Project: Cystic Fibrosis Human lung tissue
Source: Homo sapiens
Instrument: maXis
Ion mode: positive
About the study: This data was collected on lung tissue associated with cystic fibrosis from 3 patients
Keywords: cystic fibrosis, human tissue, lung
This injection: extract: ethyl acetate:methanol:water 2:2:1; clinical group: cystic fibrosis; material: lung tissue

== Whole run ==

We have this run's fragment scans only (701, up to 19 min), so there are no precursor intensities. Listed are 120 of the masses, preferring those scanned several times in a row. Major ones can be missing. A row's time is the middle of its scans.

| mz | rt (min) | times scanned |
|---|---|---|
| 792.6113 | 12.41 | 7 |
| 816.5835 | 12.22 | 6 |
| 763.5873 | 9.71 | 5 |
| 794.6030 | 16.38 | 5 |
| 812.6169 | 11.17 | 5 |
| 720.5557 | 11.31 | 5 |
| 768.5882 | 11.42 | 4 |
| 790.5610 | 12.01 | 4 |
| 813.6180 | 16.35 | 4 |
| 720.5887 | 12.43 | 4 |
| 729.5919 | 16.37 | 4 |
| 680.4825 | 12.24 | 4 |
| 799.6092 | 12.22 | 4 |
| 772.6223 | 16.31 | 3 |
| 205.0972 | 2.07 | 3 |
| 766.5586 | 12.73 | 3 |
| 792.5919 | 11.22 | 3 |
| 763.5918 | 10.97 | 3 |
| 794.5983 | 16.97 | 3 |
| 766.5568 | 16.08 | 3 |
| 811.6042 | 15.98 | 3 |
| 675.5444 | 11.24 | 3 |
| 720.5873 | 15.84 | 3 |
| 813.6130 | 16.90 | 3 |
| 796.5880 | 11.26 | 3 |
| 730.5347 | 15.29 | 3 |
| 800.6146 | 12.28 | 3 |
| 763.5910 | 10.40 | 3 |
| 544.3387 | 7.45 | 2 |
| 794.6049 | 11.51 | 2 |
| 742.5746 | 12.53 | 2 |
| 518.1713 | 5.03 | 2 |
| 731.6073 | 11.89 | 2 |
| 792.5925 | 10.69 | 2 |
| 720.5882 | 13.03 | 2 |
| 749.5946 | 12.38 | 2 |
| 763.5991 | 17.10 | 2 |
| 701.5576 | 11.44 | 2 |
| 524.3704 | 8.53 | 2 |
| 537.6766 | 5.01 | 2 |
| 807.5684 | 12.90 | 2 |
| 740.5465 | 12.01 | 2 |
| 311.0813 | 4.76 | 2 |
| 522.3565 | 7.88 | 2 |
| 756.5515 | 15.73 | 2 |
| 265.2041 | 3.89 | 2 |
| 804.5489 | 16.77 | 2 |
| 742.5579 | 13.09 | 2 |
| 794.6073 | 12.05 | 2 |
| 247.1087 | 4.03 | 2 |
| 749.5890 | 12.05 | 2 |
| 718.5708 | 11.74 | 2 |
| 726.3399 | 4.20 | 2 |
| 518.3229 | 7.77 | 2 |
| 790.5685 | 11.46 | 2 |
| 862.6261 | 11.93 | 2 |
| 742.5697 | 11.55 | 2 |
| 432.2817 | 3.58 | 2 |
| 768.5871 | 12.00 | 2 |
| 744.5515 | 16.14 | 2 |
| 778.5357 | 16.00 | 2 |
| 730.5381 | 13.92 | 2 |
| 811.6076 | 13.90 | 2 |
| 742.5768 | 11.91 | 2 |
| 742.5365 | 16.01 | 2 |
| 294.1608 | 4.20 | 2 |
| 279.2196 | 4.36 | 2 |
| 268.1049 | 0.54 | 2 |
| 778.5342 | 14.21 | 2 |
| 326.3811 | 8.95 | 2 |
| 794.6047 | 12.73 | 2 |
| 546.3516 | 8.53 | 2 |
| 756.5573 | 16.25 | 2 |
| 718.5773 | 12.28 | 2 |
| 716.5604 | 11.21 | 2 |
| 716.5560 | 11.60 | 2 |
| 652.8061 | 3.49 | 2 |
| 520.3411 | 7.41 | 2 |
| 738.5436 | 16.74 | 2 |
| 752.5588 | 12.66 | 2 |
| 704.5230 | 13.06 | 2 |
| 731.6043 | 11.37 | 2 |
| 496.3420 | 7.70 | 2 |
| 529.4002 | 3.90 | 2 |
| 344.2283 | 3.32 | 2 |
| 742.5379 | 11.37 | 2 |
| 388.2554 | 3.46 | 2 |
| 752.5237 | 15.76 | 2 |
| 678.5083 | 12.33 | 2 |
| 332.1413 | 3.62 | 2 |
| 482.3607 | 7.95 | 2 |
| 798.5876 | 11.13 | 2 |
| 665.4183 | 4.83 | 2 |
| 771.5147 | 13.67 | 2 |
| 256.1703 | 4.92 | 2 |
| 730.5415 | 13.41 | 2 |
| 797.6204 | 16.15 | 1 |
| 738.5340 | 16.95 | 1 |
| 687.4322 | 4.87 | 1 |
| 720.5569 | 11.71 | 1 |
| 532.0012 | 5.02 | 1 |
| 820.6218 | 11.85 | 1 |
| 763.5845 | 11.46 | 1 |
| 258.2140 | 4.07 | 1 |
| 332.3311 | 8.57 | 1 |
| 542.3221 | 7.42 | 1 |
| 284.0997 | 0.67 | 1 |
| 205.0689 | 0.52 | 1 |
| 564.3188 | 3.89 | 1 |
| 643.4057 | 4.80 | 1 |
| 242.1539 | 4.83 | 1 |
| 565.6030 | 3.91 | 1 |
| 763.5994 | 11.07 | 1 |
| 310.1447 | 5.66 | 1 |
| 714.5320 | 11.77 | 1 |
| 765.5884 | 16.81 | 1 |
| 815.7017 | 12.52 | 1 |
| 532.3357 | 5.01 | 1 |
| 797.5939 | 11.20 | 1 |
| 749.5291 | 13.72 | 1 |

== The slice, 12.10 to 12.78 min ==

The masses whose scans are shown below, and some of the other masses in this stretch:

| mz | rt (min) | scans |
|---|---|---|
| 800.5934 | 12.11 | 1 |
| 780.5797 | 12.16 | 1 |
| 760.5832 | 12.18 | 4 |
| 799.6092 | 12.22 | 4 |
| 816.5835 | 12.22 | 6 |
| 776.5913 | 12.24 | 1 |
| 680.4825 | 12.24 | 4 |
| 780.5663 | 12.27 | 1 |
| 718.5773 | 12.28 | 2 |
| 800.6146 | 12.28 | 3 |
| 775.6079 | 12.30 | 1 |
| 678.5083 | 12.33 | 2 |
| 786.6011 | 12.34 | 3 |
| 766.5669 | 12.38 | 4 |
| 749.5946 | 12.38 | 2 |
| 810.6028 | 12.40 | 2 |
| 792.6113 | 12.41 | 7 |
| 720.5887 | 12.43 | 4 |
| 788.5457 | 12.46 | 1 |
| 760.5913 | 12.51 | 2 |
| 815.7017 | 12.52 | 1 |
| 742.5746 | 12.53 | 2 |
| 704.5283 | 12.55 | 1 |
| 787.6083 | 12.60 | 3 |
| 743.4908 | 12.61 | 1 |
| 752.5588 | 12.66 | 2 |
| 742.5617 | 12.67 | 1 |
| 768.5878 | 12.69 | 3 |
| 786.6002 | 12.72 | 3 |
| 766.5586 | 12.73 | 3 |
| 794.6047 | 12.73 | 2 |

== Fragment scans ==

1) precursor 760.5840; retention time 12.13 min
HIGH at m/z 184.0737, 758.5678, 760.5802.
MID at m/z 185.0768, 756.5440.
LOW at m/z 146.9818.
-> C42H83NO8P+; most likely C42H82NO8P as [M+H]+. No structure assigned.

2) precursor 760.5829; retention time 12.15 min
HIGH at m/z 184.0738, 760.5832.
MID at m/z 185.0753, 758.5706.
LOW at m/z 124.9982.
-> C42H83NO8P+; most likely C42H82NO8P as [M+H]+. No structure assigned.

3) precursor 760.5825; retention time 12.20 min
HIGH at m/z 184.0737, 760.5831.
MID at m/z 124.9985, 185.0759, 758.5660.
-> C42H83NO8P+; most likely C42H82NO8P as [M+H]+. No structure assigned.

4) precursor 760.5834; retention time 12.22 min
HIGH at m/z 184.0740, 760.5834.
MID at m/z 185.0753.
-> [M+H]+ of PC 34:1, C42H82NO8P (rule-based lipid annotation).

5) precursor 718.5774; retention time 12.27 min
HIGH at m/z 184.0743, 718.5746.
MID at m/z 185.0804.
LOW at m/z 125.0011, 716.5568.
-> [M+H]+ of PC O-32:1, C40H80NO7P (rule-based lipid annotation).

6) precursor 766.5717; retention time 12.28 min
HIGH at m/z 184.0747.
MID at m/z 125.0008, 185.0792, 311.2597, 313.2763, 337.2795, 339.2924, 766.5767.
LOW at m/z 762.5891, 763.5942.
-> [M+H]+ of PC O-36:5, C44H80NO7P (rule-based lipid annotation).
Peak assignments:
766.5767 C44H81NO7P+ (precursor)
311.2597 C19H35O3+

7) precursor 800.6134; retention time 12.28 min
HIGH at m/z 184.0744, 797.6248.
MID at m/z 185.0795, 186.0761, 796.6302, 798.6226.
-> Formula only (level 4): ion C45H87NO8P+; adduct uncertain.

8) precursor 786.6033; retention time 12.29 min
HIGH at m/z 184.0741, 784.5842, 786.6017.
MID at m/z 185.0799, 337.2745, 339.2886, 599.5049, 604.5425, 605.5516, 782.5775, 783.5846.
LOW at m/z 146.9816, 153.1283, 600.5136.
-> Ion formula C44H85NO8P+; adduct and structure open.
Peak assignments:
786.6017 C44H85NO8P+ (precursor)
605.5516 C39H73O4+
600.5136 C35H71NO4P+
339.2886 C21H39O3+
337.2745 C21H37O3+
153.1283 C10H17O+

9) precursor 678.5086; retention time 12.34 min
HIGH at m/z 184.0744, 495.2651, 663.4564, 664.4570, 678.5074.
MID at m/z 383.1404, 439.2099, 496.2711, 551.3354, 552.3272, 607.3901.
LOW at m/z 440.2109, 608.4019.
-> Level 3: PC 28:0 | C36H72NO8P | [M+H]+.

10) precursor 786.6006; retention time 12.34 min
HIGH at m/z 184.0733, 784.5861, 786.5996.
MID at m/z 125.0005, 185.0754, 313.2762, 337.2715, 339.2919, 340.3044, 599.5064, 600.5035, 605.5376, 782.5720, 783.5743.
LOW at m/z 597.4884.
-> Lipid: PC 36:2 (C44H84NO8P, [M+H]+). Sum composition; the individual chains are not resolved.
Peak assignments:
786.5996 C44H85NO8P+ (precursor)
597.4884 C32H70O7P+
337.2715 C21H37O3+

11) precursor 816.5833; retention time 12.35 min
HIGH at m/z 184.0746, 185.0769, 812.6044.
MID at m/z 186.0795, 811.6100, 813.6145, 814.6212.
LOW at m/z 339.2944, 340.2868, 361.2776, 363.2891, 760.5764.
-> A weak lead: PC 36:3;O2, C44H82NO10P, [M+H]+. This scan alone may not settle the call.
Peak assignments:
363.2891 C23H39O3+
340.2868 C20H38NO3+

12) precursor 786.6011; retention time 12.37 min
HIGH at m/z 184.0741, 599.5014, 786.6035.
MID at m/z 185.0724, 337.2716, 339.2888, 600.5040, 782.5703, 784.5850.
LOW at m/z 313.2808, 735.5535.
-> Fragments are those of a phosphatidylcholine. Mass fits PC 36:2, C44H84NO8P, as [M+H]+.
Peak assignments:
786.6035 C44H85NO8P+ (precursor)
339.2888 C21H39O3+
337.2716 C21H37O3+

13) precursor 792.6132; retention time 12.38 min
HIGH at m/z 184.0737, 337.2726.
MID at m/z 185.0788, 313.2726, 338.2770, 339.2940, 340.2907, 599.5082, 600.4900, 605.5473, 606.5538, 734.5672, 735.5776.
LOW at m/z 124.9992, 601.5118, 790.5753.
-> A weak lead: PS O-37:0, C43H86NO9P, [M+H]+.
Peak assignments:
734.5672 C40H81NO8P+ loss of C3H6O
606.5538 C35H77NO4P+
605.5473 C39H73O4+
337.2726 C21H37O3+
313.2726 C19H37O3+

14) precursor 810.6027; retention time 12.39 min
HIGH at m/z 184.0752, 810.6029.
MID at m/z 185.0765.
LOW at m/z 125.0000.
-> C46H85NO8P+; most likely C46H84NO8P as [M+H]+. No structure assigned.

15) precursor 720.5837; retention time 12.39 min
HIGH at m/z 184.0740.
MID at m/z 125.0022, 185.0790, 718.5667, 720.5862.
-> A weak lead: PC O-32:1, C40H80NO7P, [M+H]+. The selected precursor is its M+2 isotope peak.

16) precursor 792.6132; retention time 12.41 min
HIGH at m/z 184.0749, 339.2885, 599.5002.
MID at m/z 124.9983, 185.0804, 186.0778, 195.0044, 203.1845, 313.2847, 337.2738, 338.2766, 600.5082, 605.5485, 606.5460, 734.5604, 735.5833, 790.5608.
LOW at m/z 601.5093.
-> A weak lead: PS O-37:0, C43H86NO9P, [M+H]+.
Peak assignments:
606.5460 C38H72NO4+
605.5485 C39H73O4+
600.5082 C35H71NO4P+
339.2885 C21H39O3+
337.2738 C21H37O3+
195.0044 C5H8O6P+

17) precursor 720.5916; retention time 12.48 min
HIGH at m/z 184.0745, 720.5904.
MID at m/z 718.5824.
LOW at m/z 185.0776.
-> Level 3: PC O-32:0 | C40H82NO7P | [M+H]+.

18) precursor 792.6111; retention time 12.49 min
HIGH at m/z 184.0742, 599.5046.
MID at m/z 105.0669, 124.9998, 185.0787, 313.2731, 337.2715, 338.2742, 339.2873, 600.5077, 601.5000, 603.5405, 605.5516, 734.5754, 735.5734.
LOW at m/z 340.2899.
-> A weak lead: PS O-37:0, C43H86NO9P, [M+H]+.
Peak assignments:
734.5754 C40H81NO8P+ loss of C3H6O
605.5516 C39H73O4+
339.2873 C21H39O3+
337.2715 C21H37O3+
313.2731 C19H37O3+

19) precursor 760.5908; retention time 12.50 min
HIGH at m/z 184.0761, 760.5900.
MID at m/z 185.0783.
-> C42H83NO8P+; most likely C42H82NO8P as [M+H]+. No structure assigned.

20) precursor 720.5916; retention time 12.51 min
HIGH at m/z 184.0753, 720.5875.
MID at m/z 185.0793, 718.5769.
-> C40H83NO7P+; most likely C40H82NO7P as [M+H]+. No structure assigned.

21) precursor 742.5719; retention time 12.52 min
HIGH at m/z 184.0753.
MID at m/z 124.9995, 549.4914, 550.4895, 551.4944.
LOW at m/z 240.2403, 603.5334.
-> Best ion formula, uncertain: C40H82NNaO7P+. Likely class: Glycerophospholipids. Another ion of the same compound would help confirm this.
Peak assignments:
549.4914 C35H65O4+

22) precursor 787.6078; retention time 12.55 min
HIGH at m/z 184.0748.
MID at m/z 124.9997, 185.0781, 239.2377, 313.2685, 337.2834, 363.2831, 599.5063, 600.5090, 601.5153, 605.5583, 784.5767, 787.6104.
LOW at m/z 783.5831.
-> Best ion formula, uncertain: C44H85NO8P+. The selected precursor is its M+1 isotope peak.

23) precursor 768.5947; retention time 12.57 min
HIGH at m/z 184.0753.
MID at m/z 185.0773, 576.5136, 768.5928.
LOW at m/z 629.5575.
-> Lipid: PC O-36:4 (C44H82NO7P, [M+H]+).
Peak assignments:
576.5136 C33H71NO4P+

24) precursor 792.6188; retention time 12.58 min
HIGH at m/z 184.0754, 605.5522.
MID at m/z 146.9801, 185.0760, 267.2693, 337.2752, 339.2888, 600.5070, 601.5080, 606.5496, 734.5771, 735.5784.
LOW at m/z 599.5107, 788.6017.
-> A weak lead: PS O-37:0, C43H86NO9P, [M+H]+.
Peak assignments:
606.5496 C38H72NO4+
605.5522 C39H73O4+
600.5070 C35H71NO4P+
339.2888 C21H39O3+
337.2752 C21H37O3+
267.2693 C18H35O+

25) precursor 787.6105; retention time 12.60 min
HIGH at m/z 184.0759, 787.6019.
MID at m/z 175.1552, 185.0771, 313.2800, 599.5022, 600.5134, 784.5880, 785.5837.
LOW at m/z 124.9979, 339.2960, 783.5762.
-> Best ion formula, uncertain: C44H85NO8P+. The selected precursor is its M+1 isotope peak.

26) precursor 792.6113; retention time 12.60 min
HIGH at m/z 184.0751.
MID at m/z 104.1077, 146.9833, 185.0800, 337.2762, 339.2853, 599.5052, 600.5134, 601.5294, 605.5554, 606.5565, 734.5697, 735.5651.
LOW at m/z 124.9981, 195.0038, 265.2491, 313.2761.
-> A weak lead: PS O-37:0, C43H86NO9P, [M+H]+.
Peak assignments:
734.5697 C40H81NO8P+ loss of C3H6O
605.5554 C39H73O4+
601.5294 C36H74O4P+
600.5134 C35H71NO4P+
313.2761 C19H37O3+
195.0038 C5H8O6P+
146.9833 C4H4O4P+
104.1077 C5H14NO+

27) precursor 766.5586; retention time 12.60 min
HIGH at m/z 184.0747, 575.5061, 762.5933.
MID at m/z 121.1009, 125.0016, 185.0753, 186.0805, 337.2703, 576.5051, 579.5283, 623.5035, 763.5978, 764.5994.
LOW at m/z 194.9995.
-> Ion formula C40H81NO10P+; adduct and structure open. Likely class: Glycerophospholipids. This scan alone may not settle the call.
Peak assignments:
623.5035 C34H72O7P+
575.5061 C37H67O4+
121.1009 C9H13+

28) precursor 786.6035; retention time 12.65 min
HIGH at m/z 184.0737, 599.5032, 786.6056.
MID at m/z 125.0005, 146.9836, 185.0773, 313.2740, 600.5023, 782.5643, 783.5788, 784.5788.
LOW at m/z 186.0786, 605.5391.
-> Ion formula C44H85NO8P+; adduct and structure open.
Peak assignments:
786.6056 C44H85NO8P+ (precursor)
313.2740 C19H37O3+
146.9836 C4H4O4P+

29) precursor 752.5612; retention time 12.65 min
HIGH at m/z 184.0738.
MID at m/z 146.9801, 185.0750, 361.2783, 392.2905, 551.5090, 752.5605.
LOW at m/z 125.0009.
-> Ion formula C43H79NO7P+; adduct and structure open.
Peak assignments:
752.5605 C43H79NO7P+ (precursor)
392.2905 C20H43NO4P+

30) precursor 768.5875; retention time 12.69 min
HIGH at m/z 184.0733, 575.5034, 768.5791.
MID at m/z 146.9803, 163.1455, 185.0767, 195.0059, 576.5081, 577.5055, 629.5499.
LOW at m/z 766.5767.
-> Likely the lipid PC O-36:4 (C44H82NO7P, [M+H]+). This scan alone may not settle the call.
Peak assignments:
629.5499 C41H73O4+
576.5081 C33H71NO4P+
575.5034 C37H67O4+
195.0059 C5H8O6P+

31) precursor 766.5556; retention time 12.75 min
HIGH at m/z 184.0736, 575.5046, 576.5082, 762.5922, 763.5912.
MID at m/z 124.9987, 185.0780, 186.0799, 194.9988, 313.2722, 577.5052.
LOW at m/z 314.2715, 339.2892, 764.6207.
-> Best ion formula, uncertain: C40H81NO10P+. Likely class: Glycerophospholipids. This scan alone may not settle the call.
Peak assignments:
577.5052 C33H69O7+
576.5082 C33H71NO4P+
575.5046 C37H67O4+
339.2892 C21H39O3+
314.2715 C18H36NO3+
313.2722 C19H37O3+

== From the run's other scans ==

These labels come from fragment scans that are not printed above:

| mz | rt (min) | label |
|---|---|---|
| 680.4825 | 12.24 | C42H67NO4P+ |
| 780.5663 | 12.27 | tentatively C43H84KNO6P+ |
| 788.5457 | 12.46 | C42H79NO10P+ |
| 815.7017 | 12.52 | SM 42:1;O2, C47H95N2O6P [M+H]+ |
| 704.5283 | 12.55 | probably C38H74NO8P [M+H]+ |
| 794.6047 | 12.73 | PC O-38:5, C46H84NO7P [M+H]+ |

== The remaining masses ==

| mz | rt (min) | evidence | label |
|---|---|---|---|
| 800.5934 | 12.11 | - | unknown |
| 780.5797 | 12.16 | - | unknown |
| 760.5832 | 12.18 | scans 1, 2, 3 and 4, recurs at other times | PC 34:1, C42H82NO8P [M+H]+ (perhaps background, or a peak's tail) |
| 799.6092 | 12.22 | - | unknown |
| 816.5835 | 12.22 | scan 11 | tentatively PC 36:3;O2, C44H82NO10P [M+H]+ |
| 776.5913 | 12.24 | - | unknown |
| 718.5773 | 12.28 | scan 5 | PC O-32:1, C40H80NO7P [M+H]+ |
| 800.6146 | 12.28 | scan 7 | C45H87NO8P+ |
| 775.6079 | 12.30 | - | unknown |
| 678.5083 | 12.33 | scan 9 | PC 28:0, C36H72NO8P [M+H]+ |
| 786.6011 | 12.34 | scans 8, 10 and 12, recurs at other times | PC 36:2, C44H84NO8P [M+H]+ (perhaps background, or a peak's tail) |
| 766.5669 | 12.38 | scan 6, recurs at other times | PC O-36:5, C44H80NO7P [M+H]+ (perhaps background, or a peak's tail) |
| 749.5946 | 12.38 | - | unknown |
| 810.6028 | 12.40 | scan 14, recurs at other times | probably C46H84NO8P [M+H]+ (perhaps background, or a peak's tail) |
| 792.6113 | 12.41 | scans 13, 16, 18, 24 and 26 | tentatively PS O-37:0, C43H86NO9P [M+H]+ |
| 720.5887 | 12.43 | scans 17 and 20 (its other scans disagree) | PC O-32:0, C40H82NO7P [M+H]+ |
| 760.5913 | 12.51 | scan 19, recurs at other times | probably C42H82NO8P [M+H]+ (perhaps background, or a peak's tail) |
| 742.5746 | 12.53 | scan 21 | tentatively C40H82NNaO7P+ |
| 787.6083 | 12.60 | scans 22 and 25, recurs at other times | perhaps an isotope peak of C44H85NO8P+ (perhaps background, or a peak's tail) |
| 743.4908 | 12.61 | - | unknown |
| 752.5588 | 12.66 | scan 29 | C43H79NO7P+ |
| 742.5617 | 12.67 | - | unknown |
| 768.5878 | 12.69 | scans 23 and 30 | PC O-36:4, C44H82NO7P [M+H]+ |
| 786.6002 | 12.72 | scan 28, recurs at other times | C44H85NO8P+ (perhaps background, or a peak's tail) |
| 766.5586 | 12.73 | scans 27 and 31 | probably C40H81NO10P+ |